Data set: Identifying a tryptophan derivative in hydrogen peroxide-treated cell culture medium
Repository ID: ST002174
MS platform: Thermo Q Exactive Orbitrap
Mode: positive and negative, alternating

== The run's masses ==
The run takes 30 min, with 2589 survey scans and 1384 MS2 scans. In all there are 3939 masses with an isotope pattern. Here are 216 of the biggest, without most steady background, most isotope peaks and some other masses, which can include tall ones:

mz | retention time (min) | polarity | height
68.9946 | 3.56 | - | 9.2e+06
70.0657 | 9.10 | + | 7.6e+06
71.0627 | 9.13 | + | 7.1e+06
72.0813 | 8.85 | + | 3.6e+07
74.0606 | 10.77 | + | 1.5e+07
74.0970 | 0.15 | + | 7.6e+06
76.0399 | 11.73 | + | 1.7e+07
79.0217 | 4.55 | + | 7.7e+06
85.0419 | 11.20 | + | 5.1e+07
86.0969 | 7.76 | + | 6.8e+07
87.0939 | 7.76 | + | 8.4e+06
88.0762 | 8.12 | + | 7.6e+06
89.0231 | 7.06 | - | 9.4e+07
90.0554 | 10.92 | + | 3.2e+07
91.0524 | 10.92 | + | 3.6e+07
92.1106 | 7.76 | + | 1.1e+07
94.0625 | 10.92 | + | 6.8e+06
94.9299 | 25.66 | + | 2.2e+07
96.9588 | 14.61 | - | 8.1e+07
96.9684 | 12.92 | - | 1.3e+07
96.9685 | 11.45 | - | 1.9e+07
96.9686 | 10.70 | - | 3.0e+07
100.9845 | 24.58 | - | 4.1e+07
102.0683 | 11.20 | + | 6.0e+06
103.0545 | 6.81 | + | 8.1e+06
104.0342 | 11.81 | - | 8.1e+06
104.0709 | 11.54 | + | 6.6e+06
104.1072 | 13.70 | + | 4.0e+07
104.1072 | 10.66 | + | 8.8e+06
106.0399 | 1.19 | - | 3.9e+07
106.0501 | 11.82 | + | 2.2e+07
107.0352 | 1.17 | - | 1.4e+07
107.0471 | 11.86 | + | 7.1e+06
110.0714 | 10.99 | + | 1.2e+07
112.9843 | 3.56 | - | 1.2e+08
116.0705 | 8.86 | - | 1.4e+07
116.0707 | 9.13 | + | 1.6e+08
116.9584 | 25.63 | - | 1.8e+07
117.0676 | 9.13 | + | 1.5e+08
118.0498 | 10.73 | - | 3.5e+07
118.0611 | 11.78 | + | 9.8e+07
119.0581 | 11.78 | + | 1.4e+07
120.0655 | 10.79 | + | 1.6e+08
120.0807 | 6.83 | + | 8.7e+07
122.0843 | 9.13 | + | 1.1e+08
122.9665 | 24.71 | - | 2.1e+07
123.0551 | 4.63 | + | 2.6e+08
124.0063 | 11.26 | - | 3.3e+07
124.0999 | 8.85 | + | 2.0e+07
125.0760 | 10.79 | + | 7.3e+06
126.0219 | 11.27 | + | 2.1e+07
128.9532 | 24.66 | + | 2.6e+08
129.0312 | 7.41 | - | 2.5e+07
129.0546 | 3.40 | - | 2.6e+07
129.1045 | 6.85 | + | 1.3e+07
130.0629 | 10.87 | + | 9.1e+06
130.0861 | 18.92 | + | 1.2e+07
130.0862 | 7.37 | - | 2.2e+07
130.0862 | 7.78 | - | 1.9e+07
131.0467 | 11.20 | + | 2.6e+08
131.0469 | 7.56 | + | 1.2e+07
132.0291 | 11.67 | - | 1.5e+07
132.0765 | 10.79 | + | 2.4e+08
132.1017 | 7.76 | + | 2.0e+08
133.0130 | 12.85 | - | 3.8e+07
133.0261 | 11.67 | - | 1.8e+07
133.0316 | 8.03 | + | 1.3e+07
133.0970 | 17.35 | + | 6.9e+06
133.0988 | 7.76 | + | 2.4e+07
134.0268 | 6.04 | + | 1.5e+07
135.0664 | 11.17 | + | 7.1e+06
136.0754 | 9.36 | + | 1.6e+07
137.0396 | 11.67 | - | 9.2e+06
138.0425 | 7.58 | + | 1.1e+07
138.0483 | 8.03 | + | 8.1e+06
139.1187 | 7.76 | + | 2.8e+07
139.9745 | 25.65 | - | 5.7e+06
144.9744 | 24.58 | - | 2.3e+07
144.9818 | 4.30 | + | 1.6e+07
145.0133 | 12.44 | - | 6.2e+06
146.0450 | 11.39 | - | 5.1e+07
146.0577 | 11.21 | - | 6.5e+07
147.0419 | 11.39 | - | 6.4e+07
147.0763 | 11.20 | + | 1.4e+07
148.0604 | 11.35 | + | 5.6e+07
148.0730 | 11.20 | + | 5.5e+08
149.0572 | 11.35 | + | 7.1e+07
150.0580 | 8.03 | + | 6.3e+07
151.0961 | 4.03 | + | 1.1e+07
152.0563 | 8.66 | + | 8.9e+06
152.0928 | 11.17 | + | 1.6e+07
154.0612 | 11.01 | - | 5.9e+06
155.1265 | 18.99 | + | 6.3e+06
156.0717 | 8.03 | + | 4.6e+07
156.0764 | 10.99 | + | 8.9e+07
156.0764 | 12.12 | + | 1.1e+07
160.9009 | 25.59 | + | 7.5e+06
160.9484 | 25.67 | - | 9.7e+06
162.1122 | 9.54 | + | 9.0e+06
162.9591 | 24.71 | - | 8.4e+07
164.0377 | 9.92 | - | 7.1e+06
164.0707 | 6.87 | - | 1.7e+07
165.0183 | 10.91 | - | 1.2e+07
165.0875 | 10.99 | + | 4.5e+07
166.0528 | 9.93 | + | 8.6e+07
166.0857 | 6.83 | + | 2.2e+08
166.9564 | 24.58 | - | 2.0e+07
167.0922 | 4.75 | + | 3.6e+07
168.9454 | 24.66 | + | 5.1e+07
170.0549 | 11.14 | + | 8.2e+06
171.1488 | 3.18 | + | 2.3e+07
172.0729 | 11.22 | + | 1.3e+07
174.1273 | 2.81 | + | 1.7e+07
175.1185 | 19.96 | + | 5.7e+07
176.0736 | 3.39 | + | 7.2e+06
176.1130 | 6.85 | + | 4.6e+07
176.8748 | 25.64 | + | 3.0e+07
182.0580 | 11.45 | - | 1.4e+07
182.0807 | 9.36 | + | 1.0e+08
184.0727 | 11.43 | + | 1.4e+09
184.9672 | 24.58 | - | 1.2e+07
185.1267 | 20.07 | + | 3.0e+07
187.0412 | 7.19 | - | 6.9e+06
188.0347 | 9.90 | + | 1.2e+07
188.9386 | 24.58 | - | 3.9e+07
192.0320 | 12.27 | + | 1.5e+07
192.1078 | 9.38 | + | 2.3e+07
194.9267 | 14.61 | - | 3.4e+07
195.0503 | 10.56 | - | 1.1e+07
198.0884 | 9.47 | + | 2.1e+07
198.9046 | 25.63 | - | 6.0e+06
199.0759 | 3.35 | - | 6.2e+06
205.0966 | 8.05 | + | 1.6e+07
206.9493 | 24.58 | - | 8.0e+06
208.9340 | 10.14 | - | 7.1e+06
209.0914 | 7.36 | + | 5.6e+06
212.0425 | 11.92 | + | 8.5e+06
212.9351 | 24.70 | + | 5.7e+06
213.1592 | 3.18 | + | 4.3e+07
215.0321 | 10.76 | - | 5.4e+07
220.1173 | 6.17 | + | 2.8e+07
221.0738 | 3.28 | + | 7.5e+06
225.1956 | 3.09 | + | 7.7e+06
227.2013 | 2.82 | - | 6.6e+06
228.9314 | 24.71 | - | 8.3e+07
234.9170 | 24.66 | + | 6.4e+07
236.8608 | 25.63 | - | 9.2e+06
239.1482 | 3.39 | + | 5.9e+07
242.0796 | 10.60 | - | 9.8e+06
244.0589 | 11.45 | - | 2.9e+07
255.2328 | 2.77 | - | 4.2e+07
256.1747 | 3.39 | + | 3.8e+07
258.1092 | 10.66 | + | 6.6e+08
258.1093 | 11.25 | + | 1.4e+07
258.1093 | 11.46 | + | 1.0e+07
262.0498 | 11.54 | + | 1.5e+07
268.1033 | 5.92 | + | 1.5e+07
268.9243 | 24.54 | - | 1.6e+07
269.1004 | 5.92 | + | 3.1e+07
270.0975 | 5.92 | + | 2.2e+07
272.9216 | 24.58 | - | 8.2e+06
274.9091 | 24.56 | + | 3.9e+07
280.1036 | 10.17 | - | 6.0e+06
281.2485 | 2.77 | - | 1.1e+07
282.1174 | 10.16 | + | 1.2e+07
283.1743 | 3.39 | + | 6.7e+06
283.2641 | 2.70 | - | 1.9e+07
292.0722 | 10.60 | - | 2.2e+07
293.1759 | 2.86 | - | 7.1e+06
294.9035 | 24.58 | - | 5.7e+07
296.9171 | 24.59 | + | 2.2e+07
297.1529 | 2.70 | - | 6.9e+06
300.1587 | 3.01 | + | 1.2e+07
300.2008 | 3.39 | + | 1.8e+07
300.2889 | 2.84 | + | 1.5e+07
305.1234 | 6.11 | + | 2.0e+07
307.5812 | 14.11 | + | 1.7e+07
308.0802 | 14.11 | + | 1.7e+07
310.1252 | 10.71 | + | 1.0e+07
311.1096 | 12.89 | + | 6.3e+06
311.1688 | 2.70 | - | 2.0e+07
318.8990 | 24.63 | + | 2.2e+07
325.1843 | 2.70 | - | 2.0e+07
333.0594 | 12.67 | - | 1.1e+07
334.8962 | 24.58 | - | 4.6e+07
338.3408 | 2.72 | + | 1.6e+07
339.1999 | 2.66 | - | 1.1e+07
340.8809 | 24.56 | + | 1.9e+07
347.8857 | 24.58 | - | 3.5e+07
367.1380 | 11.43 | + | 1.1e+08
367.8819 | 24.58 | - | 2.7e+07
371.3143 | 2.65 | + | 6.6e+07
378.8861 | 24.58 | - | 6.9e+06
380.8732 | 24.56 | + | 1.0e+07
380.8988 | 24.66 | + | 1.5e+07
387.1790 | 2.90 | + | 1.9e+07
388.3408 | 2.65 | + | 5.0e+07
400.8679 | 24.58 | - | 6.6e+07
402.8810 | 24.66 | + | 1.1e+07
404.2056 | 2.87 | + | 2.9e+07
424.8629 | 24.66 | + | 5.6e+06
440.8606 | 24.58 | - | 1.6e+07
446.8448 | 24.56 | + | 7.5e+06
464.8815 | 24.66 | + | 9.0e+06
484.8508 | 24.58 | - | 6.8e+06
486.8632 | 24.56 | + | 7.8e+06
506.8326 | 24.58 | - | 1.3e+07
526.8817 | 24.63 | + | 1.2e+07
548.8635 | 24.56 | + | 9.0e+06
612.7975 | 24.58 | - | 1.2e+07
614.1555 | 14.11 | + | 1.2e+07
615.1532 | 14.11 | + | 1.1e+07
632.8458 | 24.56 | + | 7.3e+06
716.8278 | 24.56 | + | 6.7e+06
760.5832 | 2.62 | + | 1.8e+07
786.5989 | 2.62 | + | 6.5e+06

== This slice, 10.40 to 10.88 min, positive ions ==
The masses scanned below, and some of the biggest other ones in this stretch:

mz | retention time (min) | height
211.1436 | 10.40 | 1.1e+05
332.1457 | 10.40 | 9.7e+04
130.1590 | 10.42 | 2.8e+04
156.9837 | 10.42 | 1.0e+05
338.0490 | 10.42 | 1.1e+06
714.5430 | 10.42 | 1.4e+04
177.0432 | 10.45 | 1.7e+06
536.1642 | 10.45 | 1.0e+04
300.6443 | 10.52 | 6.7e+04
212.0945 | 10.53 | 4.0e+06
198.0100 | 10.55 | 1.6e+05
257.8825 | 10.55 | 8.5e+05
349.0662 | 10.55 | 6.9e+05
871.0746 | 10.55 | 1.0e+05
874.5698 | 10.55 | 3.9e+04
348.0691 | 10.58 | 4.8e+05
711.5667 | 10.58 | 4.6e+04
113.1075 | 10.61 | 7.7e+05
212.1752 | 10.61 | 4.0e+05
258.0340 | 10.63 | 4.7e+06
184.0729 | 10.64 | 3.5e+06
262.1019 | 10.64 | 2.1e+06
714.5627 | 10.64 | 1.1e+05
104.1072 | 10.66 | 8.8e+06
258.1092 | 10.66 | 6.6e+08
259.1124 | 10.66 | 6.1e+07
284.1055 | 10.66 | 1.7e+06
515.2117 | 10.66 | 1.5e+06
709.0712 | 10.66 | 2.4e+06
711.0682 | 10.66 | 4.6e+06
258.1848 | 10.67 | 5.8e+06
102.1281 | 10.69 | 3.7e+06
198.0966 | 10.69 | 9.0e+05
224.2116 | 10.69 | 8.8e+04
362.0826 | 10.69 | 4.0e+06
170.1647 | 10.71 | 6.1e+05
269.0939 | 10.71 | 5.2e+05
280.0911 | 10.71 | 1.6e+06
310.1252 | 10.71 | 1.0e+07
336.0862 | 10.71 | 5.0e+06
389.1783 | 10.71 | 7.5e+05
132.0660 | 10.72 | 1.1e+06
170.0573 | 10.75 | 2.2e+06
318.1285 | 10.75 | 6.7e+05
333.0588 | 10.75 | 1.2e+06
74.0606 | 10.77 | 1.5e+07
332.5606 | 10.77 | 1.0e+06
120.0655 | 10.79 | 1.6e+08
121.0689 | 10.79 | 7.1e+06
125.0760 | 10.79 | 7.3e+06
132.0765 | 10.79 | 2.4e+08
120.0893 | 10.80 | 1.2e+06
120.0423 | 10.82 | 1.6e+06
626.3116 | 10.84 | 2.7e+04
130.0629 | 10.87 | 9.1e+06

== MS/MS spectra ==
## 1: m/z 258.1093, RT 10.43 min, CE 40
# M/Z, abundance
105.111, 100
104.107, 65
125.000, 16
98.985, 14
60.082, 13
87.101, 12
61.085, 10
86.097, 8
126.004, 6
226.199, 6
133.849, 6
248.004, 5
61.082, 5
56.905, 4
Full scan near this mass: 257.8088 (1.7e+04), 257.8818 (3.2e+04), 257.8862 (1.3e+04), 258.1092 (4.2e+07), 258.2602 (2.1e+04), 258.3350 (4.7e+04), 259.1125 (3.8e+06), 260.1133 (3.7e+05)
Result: The ion is C8H21NO6P+. Some main peaks are unassigned, so the spectrum may be mixed.

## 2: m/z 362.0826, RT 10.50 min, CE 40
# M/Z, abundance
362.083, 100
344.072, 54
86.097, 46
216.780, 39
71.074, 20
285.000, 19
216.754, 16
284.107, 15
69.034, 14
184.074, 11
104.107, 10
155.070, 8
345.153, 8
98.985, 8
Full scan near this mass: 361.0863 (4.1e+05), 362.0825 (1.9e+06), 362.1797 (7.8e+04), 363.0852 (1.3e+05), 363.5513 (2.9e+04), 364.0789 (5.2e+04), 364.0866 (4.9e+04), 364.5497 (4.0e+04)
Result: No confident formula. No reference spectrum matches.

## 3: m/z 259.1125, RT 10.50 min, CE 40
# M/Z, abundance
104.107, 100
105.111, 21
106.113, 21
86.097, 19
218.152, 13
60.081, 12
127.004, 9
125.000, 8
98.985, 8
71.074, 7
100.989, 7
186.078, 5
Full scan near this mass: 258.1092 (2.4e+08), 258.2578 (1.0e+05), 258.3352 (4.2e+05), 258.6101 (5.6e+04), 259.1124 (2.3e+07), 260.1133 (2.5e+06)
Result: The ion is C8H21NO6P+. Class: Glycerophospholipids. What was isolated is the M+1 isotope of that ion.

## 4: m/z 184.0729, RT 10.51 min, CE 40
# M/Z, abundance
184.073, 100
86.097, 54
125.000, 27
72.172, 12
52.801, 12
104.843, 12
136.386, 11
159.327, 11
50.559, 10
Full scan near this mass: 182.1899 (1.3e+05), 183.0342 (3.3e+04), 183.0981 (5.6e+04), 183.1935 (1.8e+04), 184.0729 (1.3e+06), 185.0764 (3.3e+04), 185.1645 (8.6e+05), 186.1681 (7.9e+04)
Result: The ion is C5H15NO4P+.
Fragment ions:
- m/z 184.073 precursor
- m/z 125.000 C2H6O4P+
- m/z 86.097 C5H12N+

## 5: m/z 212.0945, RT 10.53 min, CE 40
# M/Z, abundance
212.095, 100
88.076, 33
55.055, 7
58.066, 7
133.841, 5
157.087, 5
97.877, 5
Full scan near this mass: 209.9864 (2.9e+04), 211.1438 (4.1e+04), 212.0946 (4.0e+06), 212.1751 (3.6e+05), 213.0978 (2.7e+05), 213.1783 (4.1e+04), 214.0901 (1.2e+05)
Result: Candidate ion formulas, none certain: C7H18NO4S+ 0.64. Assuming C7H18NO4S+: fragments: 88.076 C4H10NO+, 58.066 C3H8N+, 55.055 C4H7+. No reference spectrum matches.

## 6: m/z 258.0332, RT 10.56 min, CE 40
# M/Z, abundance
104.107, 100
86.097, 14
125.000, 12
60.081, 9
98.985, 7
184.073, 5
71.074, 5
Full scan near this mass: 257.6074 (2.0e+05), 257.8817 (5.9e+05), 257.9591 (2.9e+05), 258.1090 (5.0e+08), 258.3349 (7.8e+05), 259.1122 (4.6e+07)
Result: No confident formula. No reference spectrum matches. The spectrum may be mixed.

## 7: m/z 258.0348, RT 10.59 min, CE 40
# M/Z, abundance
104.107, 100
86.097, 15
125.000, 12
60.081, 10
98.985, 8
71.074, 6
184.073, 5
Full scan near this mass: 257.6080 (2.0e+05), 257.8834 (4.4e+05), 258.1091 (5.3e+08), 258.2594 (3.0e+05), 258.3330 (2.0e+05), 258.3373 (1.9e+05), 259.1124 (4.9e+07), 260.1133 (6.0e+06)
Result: No confident formula. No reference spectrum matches. The spectrum may be mixed.

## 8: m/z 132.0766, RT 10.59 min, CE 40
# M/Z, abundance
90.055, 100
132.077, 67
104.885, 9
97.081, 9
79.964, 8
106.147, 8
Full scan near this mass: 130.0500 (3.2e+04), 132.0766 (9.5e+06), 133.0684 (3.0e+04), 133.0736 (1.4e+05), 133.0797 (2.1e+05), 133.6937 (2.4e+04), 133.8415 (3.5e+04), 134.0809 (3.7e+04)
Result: Ion C4H10N3O2+, likely [M+H]+ of C4H9N3O2; structure open.
Candidates for C4H9N3O2 [M+H]+, with the chance of each:
- 0.33 Creatine, CN(CC(=O)O)C(=N)N
- 0.05 2-carbamimidamidopropanoic acid, CC(NC(=N)N)C(=O)O
- 0.62 none of these
Fragment ions:
- m/z 132.077 precursor
- m/z 90.055 C3H8NO2+

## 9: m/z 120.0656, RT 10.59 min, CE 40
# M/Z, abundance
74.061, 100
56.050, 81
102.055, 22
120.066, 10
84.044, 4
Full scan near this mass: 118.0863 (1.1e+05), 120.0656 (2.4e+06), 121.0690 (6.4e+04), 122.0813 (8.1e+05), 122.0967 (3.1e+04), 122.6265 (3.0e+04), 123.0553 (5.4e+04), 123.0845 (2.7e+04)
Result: Ion C4H10NO3+, likely [M+H]+ of C4H9NO3; structure open.
Candidates for C4H9NO3 [M+H]+, with the chance of each:
- 0.16 threonine, CC(O)C(N)C(=O)O
- 0.84 none of these
Fragment ions:
- m/z 120.066 precursor
- m/z 102.055 C4H8NO2+
- m/z 84.044 C4H6NO+
- m/z 74.061 C3H8NO+
- m/z 56.050 C3H6N+

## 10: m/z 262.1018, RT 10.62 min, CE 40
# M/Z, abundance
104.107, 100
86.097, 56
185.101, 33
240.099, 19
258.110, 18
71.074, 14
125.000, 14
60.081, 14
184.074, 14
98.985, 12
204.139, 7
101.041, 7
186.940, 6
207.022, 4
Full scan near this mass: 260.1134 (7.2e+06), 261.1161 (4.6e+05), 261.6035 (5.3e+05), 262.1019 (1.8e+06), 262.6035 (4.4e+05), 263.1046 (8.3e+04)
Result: Reads as multiply charged ion. This ion alone may not settle the call.

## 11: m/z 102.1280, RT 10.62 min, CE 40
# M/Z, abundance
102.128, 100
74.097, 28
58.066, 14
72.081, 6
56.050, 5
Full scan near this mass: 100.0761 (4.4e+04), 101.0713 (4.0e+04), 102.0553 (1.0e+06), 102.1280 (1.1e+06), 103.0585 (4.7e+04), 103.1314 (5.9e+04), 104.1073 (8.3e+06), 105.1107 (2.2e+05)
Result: Likely Triethylamine, CCN(CC)CC (C6H15N, [M+H]+).
Candidates for C6H15N [M+H]+, with the chance of each:
- 0.77 Triethylamine, CCN(CC)CC
- 0.23 none of these
Fragment ions:
- m/z 102.128 precursor
- m/z 74.097 C4H12N+
- m/z 72.081 C4H10N+
- m/z 58.066 C3H8N+

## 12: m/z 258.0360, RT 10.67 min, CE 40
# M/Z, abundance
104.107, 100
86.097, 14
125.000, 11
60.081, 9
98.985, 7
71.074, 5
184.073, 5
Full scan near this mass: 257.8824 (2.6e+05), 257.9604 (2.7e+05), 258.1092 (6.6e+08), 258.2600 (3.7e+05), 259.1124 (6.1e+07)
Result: No confident formula. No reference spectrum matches. The spectrum may be mixed.

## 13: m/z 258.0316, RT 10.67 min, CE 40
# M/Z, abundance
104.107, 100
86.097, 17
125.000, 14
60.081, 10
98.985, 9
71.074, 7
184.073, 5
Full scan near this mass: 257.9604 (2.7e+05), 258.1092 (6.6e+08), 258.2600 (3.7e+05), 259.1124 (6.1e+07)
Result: No confident formula. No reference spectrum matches. The spectrum may be mixed.

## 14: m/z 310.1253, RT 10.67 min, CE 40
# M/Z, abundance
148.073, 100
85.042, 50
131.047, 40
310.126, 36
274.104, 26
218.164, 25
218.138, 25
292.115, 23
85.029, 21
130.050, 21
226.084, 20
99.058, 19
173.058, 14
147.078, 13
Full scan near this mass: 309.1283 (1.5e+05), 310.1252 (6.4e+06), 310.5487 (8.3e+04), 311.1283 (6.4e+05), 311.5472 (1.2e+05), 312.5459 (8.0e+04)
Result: Neutral losses: C6H10O5 to 148.073. No confident formula. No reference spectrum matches.

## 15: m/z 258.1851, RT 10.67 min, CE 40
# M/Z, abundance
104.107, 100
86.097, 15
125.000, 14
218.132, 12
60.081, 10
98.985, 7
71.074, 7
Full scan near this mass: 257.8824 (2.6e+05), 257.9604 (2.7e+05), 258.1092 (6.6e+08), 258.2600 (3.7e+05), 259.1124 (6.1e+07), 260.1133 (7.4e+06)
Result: Candidate ion formulas, none certain: C17H24NO+ 0.82. Top candidate: [M+H]+ of C17H23NO. Assuming C17H24NO+: peaks explained: 104.107 C5H14NO+, 86.097 C5H12N+, 60.081 C3H10N+. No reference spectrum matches. The spectrum may be mixed.

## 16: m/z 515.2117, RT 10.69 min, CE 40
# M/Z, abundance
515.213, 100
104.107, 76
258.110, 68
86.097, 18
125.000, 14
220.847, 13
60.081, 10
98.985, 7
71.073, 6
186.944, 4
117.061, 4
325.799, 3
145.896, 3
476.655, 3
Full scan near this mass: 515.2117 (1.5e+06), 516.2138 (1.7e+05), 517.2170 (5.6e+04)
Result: This mass peaks at the same time as that of scan 1, and together they fit one molecule, C8H20NO6P, as [M+H]+ there and [2M+H]+ here. So this ion is probably C16H41N2O12P2+.
Fragment ions:
- m/z 515.213 precursor
- m/z 258.110 C12H18O6+•
- m/z 125.000 C2H6O4P+
- m/z 104.107 C5H14NO+
- m/z 98.985 H4O4P+
- m/z 86.097 C5H12N+
- m/z 60.081 C3H10N+

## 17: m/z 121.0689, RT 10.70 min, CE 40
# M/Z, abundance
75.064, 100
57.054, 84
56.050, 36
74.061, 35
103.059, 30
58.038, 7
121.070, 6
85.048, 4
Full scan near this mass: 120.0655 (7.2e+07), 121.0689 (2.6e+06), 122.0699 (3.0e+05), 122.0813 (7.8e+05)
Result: Best ion formula, uncertain: C4H10NO3+. What was isolated is the M+1 isotope of that ion.

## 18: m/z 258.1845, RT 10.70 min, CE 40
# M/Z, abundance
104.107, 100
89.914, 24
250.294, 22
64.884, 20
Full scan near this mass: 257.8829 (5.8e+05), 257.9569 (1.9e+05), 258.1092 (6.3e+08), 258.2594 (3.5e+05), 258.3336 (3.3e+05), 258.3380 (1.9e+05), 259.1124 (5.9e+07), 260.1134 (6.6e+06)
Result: Best ion formula, uncertain: C17H24NO+. The spectrum may be mixed.
Fragment ions:
- m/z 104.107 C5H14NO+

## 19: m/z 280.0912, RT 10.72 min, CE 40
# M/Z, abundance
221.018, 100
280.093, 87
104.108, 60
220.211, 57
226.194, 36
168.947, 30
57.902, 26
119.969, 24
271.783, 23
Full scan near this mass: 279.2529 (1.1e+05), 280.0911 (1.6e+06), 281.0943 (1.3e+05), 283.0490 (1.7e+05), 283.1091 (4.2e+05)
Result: This mass peaks at the same time as that of scan 1, and together they fit one molecule, C8H20NO6P, as [M+H]+ there and [M+Na]+ here. Tentatively Glycero-3-phosphocholine, C[N+](C)(C)CCOP(=O)([O-])OCC(O)CO (C8H20NO6P, [M+Na]+).

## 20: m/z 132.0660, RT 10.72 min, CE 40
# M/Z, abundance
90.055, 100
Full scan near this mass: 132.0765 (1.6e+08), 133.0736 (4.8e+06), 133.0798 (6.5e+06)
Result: Neutral losses: C2H2O to 90.055. No confident formula. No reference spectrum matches. The spectrum may be mixed.

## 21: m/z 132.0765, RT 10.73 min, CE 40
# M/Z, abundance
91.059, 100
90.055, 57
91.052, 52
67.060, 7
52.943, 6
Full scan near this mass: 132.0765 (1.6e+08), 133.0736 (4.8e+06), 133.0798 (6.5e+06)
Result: The ion is C4H10N3O2+. A better scan would help confirm this. Some main peaks are unassigned, so the spectrum may be mixed.

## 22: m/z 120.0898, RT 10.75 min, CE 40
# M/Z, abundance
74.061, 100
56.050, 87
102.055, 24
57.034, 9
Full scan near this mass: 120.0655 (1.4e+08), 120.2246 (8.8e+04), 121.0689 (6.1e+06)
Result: No confident formula. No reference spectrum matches. The spectrum may be mixed.

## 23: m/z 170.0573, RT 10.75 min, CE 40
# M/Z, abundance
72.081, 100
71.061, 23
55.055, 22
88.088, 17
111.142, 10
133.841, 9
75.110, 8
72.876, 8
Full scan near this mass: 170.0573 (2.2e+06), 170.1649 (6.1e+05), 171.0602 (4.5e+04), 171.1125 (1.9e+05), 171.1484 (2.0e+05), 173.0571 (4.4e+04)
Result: Ion C4H13NO4P+, likely [M+H]+ of C4H12NO4P; structure open.
Candidates for C4H12NO4P [M+H]+, with the chance of each:
- 0.41 Demanyl phosphate, CN(C)CCOP(=O)(O)O
- 0.06 2-(ethylamino)ethyl dihydrogen phosphate, CCNCCOP(=O)(O)O
- 0.05 3-aminobutan-2-yl dihydrogen phosphate, CC(N)C(C)OP(=O)(O)O
- 0.48 none of these
Fragment ions:
- m/z 72.081 C4H10N+
- m/z 55.055 C4H7+

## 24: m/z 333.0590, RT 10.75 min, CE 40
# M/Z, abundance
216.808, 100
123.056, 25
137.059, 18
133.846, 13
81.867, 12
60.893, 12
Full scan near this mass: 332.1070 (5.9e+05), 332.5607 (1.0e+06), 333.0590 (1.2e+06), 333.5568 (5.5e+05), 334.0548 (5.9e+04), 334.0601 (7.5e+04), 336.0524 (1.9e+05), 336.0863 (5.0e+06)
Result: Reads as multiply charged ion. This ion alone may not settle the call. The spectrum may be mixed.

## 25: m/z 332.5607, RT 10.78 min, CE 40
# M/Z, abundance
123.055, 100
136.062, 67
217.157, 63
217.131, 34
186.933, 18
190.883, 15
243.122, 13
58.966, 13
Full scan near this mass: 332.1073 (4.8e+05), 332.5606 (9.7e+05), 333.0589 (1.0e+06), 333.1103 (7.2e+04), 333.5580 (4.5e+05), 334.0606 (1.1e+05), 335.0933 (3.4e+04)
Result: No confident formula. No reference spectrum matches. The spectrum may be mixed.

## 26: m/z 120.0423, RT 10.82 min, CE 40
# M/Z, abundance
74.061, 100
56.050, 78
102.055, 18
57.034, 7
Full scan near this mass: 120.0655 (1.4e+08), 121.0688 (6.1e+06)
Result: No confident formula. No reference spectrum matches. The spectrum may be mixed.

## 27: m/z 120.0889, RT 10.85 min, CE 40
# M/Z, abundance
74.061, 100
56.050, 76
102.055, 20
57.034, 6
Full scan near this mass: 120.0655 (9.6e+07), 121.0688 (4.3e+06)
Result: No confident formula. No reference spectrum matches. The spectrum may be mixed.

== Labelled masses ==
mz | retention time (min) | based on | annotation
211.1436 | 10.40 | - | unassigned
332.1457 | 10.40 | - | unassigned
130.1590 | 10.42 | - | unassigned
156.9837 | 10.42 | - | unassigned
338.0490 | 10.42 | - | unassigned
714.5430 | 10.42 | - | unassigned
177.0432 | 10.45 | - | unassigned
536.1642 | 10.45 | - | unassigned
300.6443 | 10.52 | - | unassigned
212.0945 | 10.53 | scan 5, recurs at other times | unassigned (perhaps background, or a peak's tail)
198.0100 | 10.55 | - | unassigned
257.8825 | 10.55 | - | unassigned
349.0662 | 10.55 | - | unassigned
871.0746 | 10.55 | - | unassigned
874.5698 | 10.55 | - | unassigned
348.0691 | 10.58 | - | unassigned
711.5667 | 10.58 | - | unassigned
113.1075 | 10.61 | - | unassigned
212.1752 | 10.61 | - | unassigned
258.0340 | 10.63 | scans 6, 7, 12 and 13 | unassigned
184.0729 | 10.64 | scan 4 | C5H15NO4P+
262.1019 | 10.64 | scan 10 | probably a multiply charged ion
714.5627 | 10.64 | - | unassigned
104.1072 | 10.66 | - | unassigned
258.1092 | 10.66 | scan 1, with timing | probably [M+H]+ of the molecule that gives 280.0911 (tentatively Glycero-3-phosphocholine)
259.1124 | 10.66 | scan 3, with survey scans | probably an isotope peak of 258.1092
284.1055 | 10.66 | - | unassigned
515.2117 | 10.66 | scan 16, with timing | probably [2M+H]+ of the molecule that gives 280.0911 (tentatively Glycero-3-phosphocholine)
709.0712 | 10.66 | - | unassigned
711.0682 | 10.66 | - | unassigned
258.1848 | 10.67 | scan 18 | tentatively C17H24NO+ (the spectrum may be mixed)
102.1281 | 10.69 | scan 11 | likely Triethylamine, C6H15N [M+H]+, usually a lab contaminant
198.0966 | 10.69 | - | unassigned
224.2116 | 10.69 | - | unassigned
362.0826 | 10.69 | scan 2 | unassigned
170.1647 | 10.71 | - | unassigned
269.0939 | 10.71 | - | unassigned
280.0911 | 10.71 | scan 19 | tentatively Glycero-3-phosphocholine, C8H20NO6P [M+Na]+
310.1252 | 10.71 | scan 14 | unassigned
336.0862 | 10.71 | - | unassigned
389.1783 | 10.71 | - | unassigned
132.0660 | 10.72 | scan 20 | unassigned
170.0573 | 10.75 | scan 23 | probably C4H12NO4P [M+H]+
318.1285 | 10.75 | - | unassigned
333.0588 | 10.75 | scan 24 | probably a multiply charged ion
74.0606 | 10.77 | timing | probably an in-source fragment of the molecule that gives 120.0655 (C4H9NO3)
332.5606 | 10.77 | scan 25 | unassigned
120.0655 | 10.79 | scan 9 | probably C4H9NO3 [M+H]+
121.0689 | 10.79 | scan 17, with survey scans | probably an isotope peak of 120.0655
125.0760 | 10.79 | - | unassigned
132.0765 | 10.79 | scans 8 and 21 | probably C4H9N3O2 [M+H]+
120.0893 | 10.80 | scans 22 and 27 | unassigned
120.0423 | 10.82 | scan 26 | unassigned
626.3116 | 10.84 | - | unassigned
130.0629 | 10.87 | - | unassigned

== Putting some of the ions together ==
- At 10.71 min, 3 masses probably come from one molecule, tentatively Glycero-3-phosphocholine (C8H20NO6P): 280.0911 [M+Na]+, 258.1092 [M+H]+ and 515.2117 [2M+H]+.
- At 10.79 min, 2 masses probably come from one molecule, C4H9NO3: 120.0655 [M+H]+ and 74.0606 fragment.